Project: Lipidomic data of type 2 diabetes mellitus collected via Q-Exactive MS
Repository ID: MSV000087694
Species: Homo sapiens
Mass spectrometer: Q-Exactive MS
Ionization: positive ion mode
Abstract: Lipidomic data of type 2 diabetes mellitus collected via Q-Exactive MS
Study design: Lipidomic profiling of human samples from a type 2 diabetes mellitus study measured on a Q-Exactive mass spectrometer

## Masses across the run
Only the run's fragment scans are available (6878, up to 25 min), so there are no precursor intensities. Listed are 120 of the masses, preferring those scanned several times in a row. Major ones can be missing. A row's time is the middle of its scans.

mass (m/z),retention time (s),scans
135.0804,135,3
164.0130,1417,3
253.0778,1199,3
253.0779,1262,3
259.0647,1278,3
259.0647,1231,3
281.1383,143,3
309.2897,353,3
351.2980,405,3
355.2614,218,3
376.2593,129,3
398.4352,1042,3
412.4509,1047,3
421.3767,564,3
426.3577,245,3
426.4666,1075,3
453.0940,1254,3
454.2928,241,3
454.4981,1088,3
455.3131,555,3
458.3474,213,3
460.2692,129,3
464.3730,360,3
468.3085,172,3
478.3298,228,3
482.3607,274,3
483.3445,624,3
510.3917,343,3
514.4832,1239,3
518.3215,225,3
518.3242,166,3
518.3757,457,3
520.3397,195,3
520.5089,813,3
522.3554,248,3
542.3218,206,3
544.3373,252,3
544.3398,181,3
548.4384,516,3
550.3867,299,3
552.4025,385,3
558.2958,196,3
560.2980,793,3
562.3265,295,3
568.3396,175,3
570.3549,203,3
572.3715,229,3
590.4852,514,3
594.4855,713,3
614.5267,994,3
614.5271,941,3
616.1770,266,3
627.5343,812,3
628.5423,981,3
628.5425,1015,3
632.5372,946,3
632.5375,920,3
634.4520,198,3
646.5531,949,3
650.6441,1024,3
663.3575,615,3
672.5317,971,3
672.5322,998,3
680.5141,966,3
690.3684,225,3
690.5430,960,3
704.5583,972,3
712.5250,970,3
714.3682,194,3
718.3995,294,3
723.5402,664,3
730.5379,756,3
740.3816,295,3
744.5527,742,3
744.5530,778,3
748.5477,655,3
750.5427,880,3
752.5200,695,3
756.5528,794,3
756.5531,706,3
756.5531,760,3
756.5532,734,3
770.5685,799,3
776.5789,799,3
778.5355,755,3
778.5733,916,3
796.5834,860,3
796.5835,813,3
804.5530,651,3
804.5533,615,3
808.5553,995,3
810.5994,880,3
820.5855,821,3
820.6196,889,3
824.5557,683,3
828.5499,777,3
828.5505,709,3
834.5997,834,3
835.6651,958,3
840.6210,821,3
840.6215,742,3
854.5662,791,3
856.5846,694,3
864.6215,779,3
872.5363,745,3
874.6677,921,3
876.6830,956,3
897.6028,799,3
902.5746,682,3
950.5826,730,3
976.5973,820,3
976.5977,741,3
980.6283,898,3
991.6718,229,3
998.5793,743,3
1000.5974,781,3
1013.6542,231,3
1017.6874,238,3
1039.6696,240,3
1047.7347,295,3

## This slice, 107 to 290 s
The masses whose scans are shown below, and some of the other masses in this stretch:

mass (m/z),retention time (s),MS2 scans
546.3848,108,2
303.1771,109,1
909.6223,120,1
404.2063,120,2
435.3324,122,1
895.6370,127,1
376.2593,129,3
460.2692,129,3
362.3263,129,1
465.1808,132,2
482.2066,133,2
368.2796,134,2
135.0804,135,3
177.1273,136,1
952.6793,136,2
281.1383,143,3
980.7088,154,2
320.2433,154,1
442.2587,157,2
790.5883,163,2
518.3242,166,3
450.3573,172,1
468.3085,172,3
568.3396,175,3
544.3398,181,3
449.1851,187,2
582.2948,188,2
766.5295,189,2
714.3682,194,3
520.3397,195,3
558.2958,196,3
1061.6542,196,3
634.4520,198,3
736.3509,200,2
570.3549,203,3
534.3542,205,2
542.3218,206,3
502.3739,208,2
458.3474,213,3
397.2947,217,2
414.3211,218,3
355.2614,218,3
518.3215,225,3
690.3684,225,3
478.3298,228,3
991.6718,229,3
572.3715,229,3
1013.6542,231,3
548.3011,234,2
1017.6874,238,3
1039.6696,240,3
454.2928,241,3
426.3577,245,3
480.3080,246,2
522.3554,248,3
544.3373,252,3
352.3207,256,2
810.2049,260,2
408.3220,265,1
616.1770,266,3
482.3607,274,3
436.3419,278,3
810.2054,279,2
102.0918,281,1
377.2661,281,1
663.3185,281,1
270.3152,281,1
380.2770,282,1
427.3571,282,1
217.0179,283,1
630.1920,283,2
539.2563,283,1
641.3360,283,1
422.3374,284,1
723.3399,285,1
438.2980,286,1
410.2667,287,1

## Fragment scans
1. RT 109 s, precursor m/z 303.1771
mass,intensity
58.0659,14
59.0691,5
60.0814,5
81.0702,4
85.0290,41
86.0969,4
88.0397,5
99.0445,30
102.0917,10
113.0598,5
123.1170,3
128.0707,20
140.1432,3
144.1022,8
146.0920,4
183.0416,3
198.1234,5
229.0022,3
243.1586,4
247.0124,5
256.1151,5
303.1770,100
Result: Best ion formula, uncertain: C13H28NaO6+. This ion alone may not settle the call.

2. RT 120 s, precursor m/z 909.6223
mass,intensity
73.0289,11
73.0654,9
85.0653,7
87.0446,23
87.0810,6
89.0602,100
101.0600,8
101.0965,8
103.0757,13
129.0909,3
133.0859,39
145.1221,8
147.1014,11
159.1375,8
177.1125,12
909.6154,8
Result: Low-mass fragments fit 133.0859 C6H13O3+, 103.0757 C5H11O2+, 101.0965 C6H13O+, 101.0600 C5H9O2+, 89.0602 C4H9O2+, 87.0810 C5H11O+, 87.0446 C4H7O2+, 85.0653 C5H9O+, 73.0654 C4H9O+, 73.0289 C3H5O2+. Often a marker: 133.0859 (polyethylene glycol unit), 89.0602 (polyethylene glycol unit); isomers are possible. No confident formula. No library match.

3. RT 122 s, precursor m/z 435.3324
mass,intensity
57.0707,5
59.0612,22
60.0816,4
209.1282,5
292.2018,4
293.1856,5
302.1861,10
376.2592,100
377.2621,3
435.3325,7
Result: Precursor loses C3H9N to 376.2592. Candidate ion formulas, none certain: C24H43N4O3+, score 0.15. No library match.

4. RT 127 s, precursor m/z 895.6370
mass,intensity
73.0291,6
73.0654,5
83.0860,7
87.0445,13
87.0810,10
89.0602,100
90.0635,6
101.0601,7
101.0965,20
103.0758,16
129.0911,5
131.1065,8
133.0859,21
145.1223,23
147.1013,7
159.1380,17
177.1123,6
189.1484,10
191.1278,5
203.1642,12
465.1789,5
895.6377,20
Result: Low-mass fragments fit 159.1380 C9H19O2+, 145.1223 C8H17O2+, 133.0859 C6H13O3+, 103.0758 C5H11O2+, 101.0965 C6H13O+, 101.0601 C5H9O2+, 89.0602 C4H9O2+, 87.0810 C5H11O+, 87.0445 C4H7O2+, 83.0860 C6H11+, 73.0291 C3H5O2+. Often a marker: 133.0859 (polyethylene glycol unit), 89.0602 (polyethylene glycol unit); isomers are possible. No confident formula. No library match.

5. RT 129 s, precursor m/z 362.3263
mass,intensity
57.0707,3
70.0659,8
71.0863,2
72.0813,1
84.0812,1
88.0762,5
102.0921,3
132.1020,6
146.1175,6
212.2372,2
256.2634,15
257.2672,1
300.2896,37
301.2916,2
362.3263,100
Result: The ion is C20H44NO4+. Estimated probability 1.00.
Assigned peaks:
57.0707: C4H9+
70.0659: C4H8N+
71.0863: C5H11+
88.0762: C4H10NO+
102.0921: C5H12NO+
132.1020: C6H14NO2+
146.1175: C7H16NO2+
212.2372: C14H30N+ (loss of C6H14O4)
256.2634: C16H34NO+ (loss of C4H10O3)
300.2896: C18H38NO2+ (loss of C2H6O2)
362.3263: C20H44NO4+ precursor

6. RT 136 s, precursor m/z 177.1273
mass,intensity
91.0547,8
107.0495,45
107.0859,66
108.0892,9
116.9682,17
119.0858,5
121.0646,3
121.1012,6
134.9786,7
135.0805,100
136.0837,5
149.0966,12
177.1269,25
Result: The ion is C12H17O+. Estimated probability 1.00.
Assigned peaks:
91.0547: C7H7+ (loss of C5H10O)
107.0495: C7H7O+ (loss of C5H10)
107.0859: C8H11+ (loss of C4H6O)
119.0858: C9H11+ (loss of C3H6O)
121.1012: C9H13+ (loss of C3H4O)
135.0805: C9H11O+ (loss of C3H6)
149.0966: C10H13O+ (loss of C2H4)
177.1269: C12H17O+ precursor

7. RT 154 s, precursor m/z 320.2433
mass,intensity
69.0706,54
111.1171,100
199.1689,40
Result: Likely formula C16H30O5 ([M+NH4]+, ion C16H34NO5+). Estimated probability 0.93.
Assigned peaks:
69.0706: C5H9+
111.1171: C8H15+
199.1689: C12H23O2+ (loss of C4H11NO3)

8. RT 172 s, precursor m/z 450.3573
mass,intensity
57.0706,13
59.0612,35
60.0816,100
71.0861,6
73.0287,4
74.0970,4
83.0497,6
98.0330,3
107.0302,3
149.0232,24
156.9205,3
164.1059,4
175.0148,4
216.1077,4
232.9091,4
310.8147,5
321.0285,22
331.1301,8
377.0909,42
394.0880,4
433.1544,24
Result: Low-mass fragments fit 83.0497 C5H7O+, 71.0861 C5H11+. No confident formula. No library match.

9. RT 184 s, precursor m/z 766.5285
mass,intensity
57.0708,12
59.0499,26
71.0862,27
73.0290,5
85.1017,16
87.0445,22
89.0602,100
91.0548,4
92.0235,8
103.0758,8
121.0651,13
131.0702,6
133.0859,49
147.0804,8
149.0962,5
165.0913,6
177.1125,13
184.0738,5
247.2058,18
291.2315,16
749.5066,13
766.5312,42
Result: Likely formula C39H72O13 ([M+NH4]+, ion C39H76NO13+). Estimated probability 0.98. Likely class: Phenol ethers.
Ranked candidates for C39H72O13 [M+NH4]+:
CCCCCCCCCc1ccc(OCCOCCOCCOCCOCCOCCOCCOCCOCCOCCOCCOCCO)cc1, p=50%
CCCCCCCCc1ccc(OCCOCCOCCOCCOCCOCCOCCOCCOCCOCCOCCOCCOC)cc1, p=4%
CCCCCCCCCc1ccccc1OCCOCCOCCOCCOCCOCCOCCOCCOCCOCCOCCOCCO (in silico), p=3%
not listed, p=43%
Assigned peaks:
57.0708: C4H9+
59.0499: C3H7O+
71.0862: C5H11+
73.0290: C3H5O2+
85.1017: C6H13+
87.0445: C4H7O2+
89.0602: C4H9O2+
91.0548: C7H7+
103.0758: C5H11O2+
121.0651: C8H9O+
131.0702: C6H11O3+
133.0859: C6H13O3+
147.0804: C10H11O+
149.0962: C10H13O+
165.0913: C10H13O2+
177.1125: C8H17O4+
247.2058: C17H27O+
749.5066: C39H73O13+ (loss of NH3)
766.5312: C39H76NO13+ precursor

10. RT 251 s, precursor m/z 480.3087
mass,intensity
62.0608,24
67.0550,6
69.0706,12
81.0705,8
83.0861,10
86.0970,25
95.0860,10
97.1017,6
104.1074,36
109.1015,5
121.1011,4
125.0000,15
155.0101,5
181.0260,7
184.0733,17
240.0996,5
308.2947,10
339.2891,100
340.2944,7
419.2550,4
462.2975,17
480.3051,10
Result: The ion is C23H47NO7P+. Estimated probability 1.00. Likely class: Glycerophospholipids.
Assigned peaks:
62.0608: C2H8NO+
67.0550: C5H7+
69.0706: C5H9+
81.0705: C6H9+
83.0861: C6H11+
86.0970: C5H12N+
95.0860: C7H11+
97.1017: C7H13+
104.1074: C5H14NO+
109.1015: C8H13+
121.1011: C9H13+
125.0000: C2H6O4P+
155.0101: C3H8O5P+
181.0260: C5H10O5P+
184.0733: C5H15NO4P+
240.0996: C8H19NO5P+
308.2947: C20H38NO+ (loss of C3H9O6P)
339.2891: C21H39O3+ (loss of C2H8NO4P)
480.3051: C23H47NO7P+ precursor

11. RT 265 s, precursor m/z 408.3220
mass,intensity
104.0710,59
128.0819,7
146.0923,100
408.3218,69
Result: Likely formula C23H41N3O3 ([M+H]+, ion C23H42N3O3+). Estimated probability 0.86.
Ranked candidates for C23H41N3O3 [M+H]+:
CCCCCC=CCC=CCCCCCCCC(=O)NC(=N)N(C)CC(=O)OC (in silico), p=20%
not listed, p=80%
Assigned peaks:
104.0710: C4H10NO2+
128.0819: C5H10N3O+
146.0923: C5H12N3O2+
408.3218: C23H42N3O3+ precursor

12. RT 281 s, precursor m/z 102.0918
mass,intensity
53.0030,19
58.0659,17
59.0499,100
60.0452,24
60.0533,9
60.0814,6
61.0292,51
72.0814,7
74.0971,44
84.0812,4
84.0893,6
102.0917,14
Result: Best ion formula, uncertain: C5H12NO+. Estimated probability 0.90.
Assigned peaks:
58.0659: C3H8N+ (loss of C2H4O)
59.0499: C3H7O+ (loss of C2H5N)
60.0452: C2H6NO+ (loss of C3H6)
60.0814: C3H10N+ (loss of C2H2O)
72.0814: C4H10N+ (loss of CH2O)
74.0971: C4H12N+ (loss of CO)
84.0812: C5H10N+ (loss of H2O)
102.0917: C5H12NO+ precursor

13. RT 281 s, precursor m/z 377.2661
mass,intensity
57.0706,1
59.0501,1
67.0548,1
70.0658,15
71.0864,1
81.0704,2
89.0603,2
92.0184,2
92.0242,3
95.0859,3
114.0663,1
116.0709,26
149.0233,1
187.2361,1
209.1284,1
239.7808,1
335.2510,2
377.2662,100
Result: Best ion formula, uncertain: C18H37N2O6+. Estimated probability 0.58.
Assigned peaks:
57.0706: C4H9+
59.0501: C3H7O+
67.0548: C5H7+
70.0658: C4H8N+
71.0864: C5H11+
81.0704: C6H9+
89.0603: C4H9O2+
95.0859: C7H11+
116.0709: C5H10NO2+
149.0233: C8H5O3+
377.2662: C18H37N2O6+ precursor

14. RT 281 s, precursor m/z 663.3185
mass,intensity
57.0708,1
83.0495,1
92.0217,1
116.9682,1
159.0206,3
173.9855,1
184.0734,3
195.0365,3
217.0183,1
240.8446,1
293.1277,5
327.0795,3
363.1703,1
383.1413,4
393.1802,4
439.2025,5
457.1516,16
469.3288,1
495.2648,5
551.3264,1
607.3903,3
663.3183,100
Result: Best ion formula, uncertain: C33H54NaO8P2+. Estimated probability 0.69.
Ranked candidates for C33H54O8P2 [M+Na]+:
CC(C)(C)c1ccc(OP(O)OCC(CO)(CO)COP(O)Oc2ccc(C(C)(C)C)cc2C(C)(C)C)c(C(C)(C)C)c1, p=44%
CC(C)(C)c1cccc(C(C)(C)C)c1OP(O)OCC(CO)(CO)COP(O)Oc1c(C(C)(C)C)cccc1C(C)(C)C, p=7%
not listed, p=49%
Assigned peaks:
57.0708: C4H9+
83.0495: C5H7O+
457.1516: C19H32NaO7P2+
663.3183: C33H54NaO8P2+ precursor

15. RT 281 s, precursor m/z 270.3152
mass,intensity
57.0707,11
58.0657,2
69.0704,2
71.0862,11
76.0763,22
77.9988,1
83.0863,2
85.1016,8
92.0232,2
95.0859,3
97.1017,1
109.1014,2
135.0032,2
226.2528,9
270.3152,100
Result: The ion is C18H40N+. Estimated probability 1.00. Likely class: Organonitrogen compounds.
Assigned peaks:
57.0707: C4H9+
58.0657: C3H8N+
69.0704: C5H9+
71.0862: C5H11+ (loss of C13H29N)
83.0863: C6H11+
85.1016: C6H13+ (loss of C12H27N)
97.1017: C7H13+
226.2528: C15H32N+ (loss of C3H8)
270.3152: C18H40N+ precursor

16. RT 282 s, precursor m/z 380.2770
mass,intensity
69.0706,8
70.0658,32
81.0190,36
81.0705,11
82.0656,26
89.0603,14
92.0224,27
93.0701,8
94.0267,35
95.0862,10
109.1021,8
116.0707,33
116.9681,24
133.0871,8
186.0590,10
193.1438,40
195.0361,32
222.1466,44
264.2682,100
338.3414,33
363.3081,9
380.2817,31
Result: Low-mass fragments fit 116.0707 C5H10NO2+, 95.0862 C7H11+, 93.0701 C7H9+, 89.0603 C4H9O2+, 82.0656 C5H8N+, 81.0705 C6H9+, 70.0658 C4H8N+, 69.0706 C5H9+. Often a marker: 70.0658 (proline immonium); isomers are possible. No confident formula. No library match.

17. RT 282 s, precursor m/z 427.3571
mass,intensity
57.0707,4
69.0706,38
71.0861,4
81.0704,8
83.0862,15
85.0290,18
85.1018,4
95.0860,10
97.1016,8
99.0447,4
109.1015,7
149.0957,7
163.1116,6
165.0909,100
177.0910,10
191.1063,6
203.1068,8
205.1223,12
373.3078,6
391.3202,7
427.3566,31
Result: Tentatively CC(C)=CCCC(C)=CCCC(C)CCCC1(C)CCc2c(C)c(O)c(C)c(C)c2O1 or a related isomer (C29H46O2, [M+H]+). Estimated probability 0.51. Likely class: Prenol lipids.
Ranked candidates for C29H46O2 [M+H]+:
CC(C)=CCCC(C)=CCCC(C)CCCC1(C)CCc2c(C)c(O)c(C)c(C)c2O1, p=41%
not listed, p=59%
Assigned peaks:
69.0706: C5H9+
81.0704: C6H9+
83.0862: C6H11+
85.0290: C4H5O2+
95.0860: C7H11+
97.1016: C7H13+
109.1015: C8H13+
149.0957: C10H13O+
163.1116: C11H15O+
165.0909: C10H13O2+
177.0910: C11H13O2+
191.1063: C12H15O2+
203.1068: C13H15O2+
205.1223: C13H17O2+
427.3566: C29H47O2+ precursor

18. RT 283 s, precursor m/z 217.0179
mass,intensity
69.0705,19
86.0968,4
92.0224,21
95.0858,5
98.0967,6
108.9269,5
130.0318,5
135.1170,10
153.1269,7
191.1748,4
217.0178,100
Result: No confident formula. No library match.

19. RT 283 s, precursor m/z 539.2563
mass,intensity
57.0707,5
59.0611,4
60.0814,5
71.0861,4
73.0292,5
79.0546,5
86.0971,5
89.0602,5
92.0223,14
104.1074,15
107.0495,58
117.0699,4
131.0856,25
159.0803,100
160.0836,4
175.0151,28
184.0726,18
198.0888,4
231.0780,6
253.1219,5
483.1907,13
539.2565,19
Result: Low-mass fragments fit 131.0856 C10H11+, 107.0495 C7H7O+, 104.1074 C5H14NO+. No confident formula. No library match.

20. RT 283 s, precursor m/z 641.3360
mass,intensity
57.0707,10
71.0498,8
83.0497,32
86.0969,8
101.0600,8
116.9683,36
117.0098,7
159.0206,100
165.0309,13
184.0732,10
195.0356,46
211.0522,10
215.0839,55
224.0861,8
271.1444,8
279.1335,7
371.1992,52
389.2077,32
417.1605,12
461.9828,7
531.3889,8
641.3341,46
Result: Likely formula C33H54O8P2 ([M+H]+, ion C33H55O8P2+). Estimated probability 0.89. Likely class: Benzene and substituted derivatives.
Ranked candidates for C33H54O8P2 [M+H]+:
CC(C)(C)c1ccc(OP(O)OCC(CO)(CO)COP(O)Oc2ccc(C(C)(C)C)cc2C(C)(C)C)c(C(C)(C)C)c1, p=49%
CC(C)(C)c1cccc(C(C)(C)C)c1OP(O)OCC(CO)(CO)COP(O)Oc1c(C(C)(C)C)cccc1C(C)(C)C, p=16%
not listed, p=35%
Assigned peaks:
57.0707: C4H9+
71.0498: C4H7O+
83.0497: C5H7O+
101.0600: C5H9O2+
159.0206: C6H8O3P+
165.0309: C5H10O4P+
211.0522: C10H12O3P+
215.0839: C10H16O3P+
371.1992: C19H32O5P+
417.1605: C19H31O6P2+
641.3341: C33H55O8P2+ precursor

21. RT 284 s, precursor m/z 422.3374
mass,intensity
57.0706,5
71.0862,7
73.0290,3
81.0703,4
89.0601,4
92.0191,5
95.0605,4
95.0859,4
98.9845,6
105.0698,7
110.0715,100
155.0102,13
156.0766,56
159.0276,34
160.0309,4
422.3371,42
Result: Likely formula C24H43N3O3 ([M+H]+, ion C24H44N3O3+). Estimated probability 0.98. Likely class: Carboxylic acids and derivatives.
Ranked candidates for C24H43N3O3 [M+H]+:
His-C18:0, CCCCCCCCCCCCCCCCCC(=O)NC(Cc1ncc[nH]1)C(=O)O, p=21%
3-(1H-imidazol-5-yl)-2-(octadecanoylamino)propanoic acid, CCCCCCCCCCCCCCCCCC(=O)NC(Cc1cnc[nH]1)C(=O)O, p=12%
not listed, p=67%
Assigned peaks:
57.0706: C4H9+
71.0862: C5H11+
105.0698: C8H9+
110.0715: C5H8N3+
156.0766: C6H10N3O2+
422.3371: C24H44N3O3+ precursor

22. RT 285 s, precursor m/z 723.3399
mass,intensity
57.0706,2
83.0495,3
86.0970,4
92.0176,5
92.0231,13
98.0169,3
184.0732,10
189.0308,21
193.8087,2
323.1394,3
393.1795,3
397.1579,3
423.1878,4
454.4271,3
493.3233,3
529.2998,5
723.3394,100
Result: Low-mass fragments fit 86.0970 C5H12N+, 83.0495 C5H7O+. No confident formula. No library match.

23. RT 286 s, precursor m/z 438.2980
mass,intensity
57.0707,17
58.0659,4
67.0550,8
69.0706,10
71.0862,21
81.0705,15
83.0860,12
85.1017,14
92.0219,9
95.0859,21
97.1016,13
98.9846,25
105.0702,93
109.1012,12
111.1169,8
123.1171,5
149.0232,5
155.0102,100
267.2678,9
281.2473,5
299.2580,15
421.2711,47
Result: The ion is C21H45NO6P+. Estimated probability 0.99.
Ranked candidates for C21H41O6P [M+NH4]+:
CPA(18:0/0:0), CCCCCCCCCCCCCCCCCC(=O)OCC1COP(=O)(O)O1, p=45%
CCCCCCCC=CCCCCCCCCC1OCC(COP(=O)(O)O)O1, p=3%
not listed, p=52%
Assigned peaks:
57.0707: C4H9+
67.0550: C5H7+
69.0706: C5H9+
71.0862: C5H11+
81.0705: C6H9+
83.0860: C6H11+
85.1017: C6H13+
95.0859: C7H11+
97.1016: C7H13+
98.9846: H4O4P+
105.0702: C8H9+
109.1012: C8H13+
111.1169: C8H15+
123.1171: C9H15+
149.0232: C8H5O3+
155.0102: C3H8O5P+
281.2473: C18H33O2+
299.2580: C18H35O3+ (loss of C3H10NO3P)
421.2711: C21H42O6P+ (loss of NH3)

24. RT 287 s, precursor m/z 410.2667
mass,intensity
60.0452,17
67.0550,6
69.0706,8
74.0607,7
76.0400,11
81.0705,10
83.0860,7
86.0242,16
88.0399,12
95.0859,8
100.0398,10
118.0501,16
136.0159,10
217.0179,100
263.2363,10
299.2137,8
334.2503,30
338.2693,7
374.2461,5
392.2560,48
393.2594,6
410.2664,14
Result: Low-mass fragments fit 118.0501 C4H8NO3+, 100.0398 C4H6NO2+, 95.0859 C7H11+, 88.0399 C3H6NO2+, 86.0242 C3H4NO2+, 83.0860 C6H11+, 81.0705 C6H9+, 76.0400 C2H6NO2+, 74.0607 C3H8NO+, 69.0706 C5H9+, 67.0550 C5H7+. No confident formula. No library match.

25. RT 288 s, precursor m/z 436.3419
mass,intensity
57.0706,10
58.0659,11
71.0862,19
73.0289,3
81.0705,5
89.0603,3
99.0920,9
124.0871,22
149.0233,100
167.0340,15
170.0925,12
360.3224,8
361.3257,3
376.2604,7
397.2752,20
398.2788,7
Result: Best ion formula, uncertain: C26H46NO4+. Estimated probability 0.80. Likely class: Benzene and substituted derivatives.
Ranked candidates for C26H42O4 [M+NH4]+:
Dinonyl phthalate, CCCCCCCCCOC(=O)c1ccccc1C(=O)OCCCCCCCCC, p=8%
Octyl decyl phthalate, CCCCCCCCCCOC(=O)c1ccccc1C(=O)OCCCCCCCC, p=3%
not listed, p=89%
Assigned peaks:
57.0706: C4H9+
58.0659: C3H8N+
71.0862: C5H11+
81.0705: C6H9+
149.0233: C8H5O3+
167.0340: C8H7O4+

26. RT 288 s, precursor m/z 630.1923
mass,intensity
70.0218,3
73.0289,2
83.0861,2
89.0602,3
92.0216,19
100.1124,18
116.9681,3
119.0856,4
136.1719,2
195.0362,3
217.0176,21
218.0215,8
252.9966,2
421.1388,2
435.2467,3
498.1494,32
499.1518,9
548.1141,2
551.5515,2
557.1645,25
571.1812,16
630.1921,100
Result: Low-mass fragments fit 119.0856 C9H11+, 100.1124 C6H14N+, 89.0602 C4H9O2+, 83.0861 C6H11+, 73.0289 C3H5O2+. No confident formula. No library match.

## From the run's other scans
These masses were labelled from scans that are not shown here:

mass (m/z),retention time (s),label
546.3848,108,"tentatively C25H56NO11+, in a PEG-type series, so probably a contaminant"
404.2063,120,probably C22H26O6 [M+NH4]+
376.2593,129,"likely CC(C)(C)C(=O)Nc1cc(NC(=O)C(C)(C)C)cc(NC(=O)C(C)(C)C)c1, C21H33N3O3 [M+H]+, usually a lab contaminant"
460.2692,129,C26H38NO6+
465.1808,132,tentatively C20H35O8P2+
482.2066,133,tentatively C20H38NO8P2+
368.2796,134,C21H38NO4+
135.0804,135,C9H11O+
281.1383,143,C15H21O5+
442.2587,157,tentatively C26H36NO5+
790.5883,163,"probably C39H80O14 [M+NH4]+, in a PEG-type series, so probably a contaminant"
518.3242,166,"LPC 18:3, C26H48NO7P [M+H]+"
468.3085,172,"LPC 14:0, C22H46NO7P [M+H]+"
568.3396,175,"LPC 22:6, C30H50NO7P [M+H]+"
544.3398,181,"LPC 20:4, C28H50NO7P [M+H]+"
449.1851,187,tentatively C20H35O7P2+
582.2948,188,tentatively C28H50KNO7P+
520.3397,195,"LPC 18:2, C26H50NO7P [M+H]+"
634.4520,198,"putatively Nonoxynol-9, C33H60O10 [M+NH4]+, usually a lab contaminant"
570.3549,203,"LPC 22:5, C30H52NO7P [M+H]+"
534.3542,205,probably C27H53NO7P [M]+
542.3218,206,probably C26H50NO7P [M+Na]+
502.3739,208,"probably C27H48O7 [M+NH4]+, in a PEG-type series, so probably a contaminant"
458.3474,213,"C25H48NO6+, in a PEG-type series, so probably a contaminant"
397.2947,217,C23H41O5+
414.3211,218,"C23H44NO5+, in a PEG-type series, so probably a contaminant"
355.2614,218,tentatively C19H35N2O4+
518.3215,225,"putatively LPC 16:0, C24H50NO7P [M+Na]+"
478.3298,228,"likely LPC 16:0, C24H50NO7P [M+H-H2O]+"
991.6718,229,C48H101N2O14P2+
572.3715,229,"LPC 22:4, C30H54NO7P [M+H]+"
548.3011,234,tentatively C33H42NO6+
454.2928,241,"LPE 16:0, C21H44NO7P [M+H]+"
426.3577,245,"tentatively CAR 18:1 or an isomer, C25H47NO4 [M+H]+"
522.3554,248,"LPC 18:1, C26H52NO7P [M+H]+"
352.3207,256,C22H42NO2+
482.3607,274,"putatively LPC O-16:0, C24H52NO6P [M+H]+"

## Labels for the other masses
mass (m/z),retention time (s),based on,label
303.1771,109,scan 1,tentatively C13H28NaO6+
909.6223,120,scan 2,unknown
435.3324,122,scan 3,unknown
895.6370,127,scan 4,unknown
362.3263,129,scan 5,C20H44NO4+
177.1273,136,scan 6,C12H17O+
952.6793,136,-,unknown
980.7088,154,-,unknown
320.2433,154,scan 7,probably C16H30O5 [M+NH4]+
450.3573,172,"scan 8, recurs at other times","unknown (perhaps background, or a peak's tail)"
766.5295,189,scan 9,"probably C39H72O13 [M+NH4]+, in a PEG-type series, so probably a contaminant"
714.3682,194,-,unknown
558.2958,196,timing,probably [M+K]+ of the molecule that gives 520.3397 (LPC 18:2)
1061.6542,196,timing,probably [2M+Na]+ of the molecule that gives 520.3397 (LPC 18:2)
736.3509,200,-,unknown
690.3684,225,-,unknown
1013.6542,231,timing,probably [2M+Na]+ of the molecule that gives 478.3298 (likely LPC 16:0)
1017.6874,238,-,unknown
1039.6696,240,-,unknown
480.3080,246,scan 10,C23H47NO7P+
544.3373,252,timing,probably [M+Na]+ of the molecule that gives 522.3554 (LPC 18:1)
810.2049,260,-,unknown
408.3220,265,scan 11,probably C23H41N3O3 [M+H]+
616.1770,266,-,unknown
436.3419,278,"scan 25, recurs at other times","tentatively C26H46NO4+ (perhaps background, or a peak's tail)"
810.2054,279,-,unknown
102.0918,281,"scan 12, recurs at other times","tentatively C5H12NO+ (perhaps background, or a peak's tail)"
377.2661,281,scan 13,tentatively C18H37N2O6+
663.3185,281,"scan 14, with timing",probably [M+Na]+ of the molecule that gives 641.3360 (C33H54O8P2)
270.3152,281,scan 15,C18H40N+
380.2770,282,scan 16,unknown
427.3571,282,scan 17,"tentatively CC(C)=CCCC(C)=CCCC(C)CCCC1(C)CCc2c(C)c(O)c(C)c(C)c2O1 or an isomer, C29H46O2 [M+H]+"
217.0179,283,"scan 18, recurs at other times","unknown (perhaps background, or a peak's tail)"
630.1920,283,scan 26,unknown
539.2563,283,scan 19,unknown
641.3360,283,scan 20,probably C33H54O8P2 [M+H]+
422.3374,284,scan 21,probably C24H43N3O3 [M+H]+
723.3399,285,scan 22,unknown
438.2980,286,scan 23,C21H45NO6P+
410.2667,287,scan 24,unknown

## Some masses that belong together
- At 195 s, 3 masses probably come from one molecule, LPC 18:2 (C26H50NO7P): 520.3397 [M+H]+, 558.2958 [M+K]+ and 1061.6542 [2M+Na]+.
- At 228 s, 2 masses probably come from one molecule, likely LPC 16:0 (C24H50NO7P): 478.3298 [M+H-H2O]+ and 1013.6542 [2M+Na]+.
- At 248 s, 2 masses probably come from one molecule, LPC 18:1 (C26H52NO7P): 522.3554 [M+H]+ and 544.3373 [M+Na]+.
- At 283 s, 2 masses probably come from one molecule, C33H54O8P2: 641.3360 [M+H]+ and 663.3185 [M+Na]+.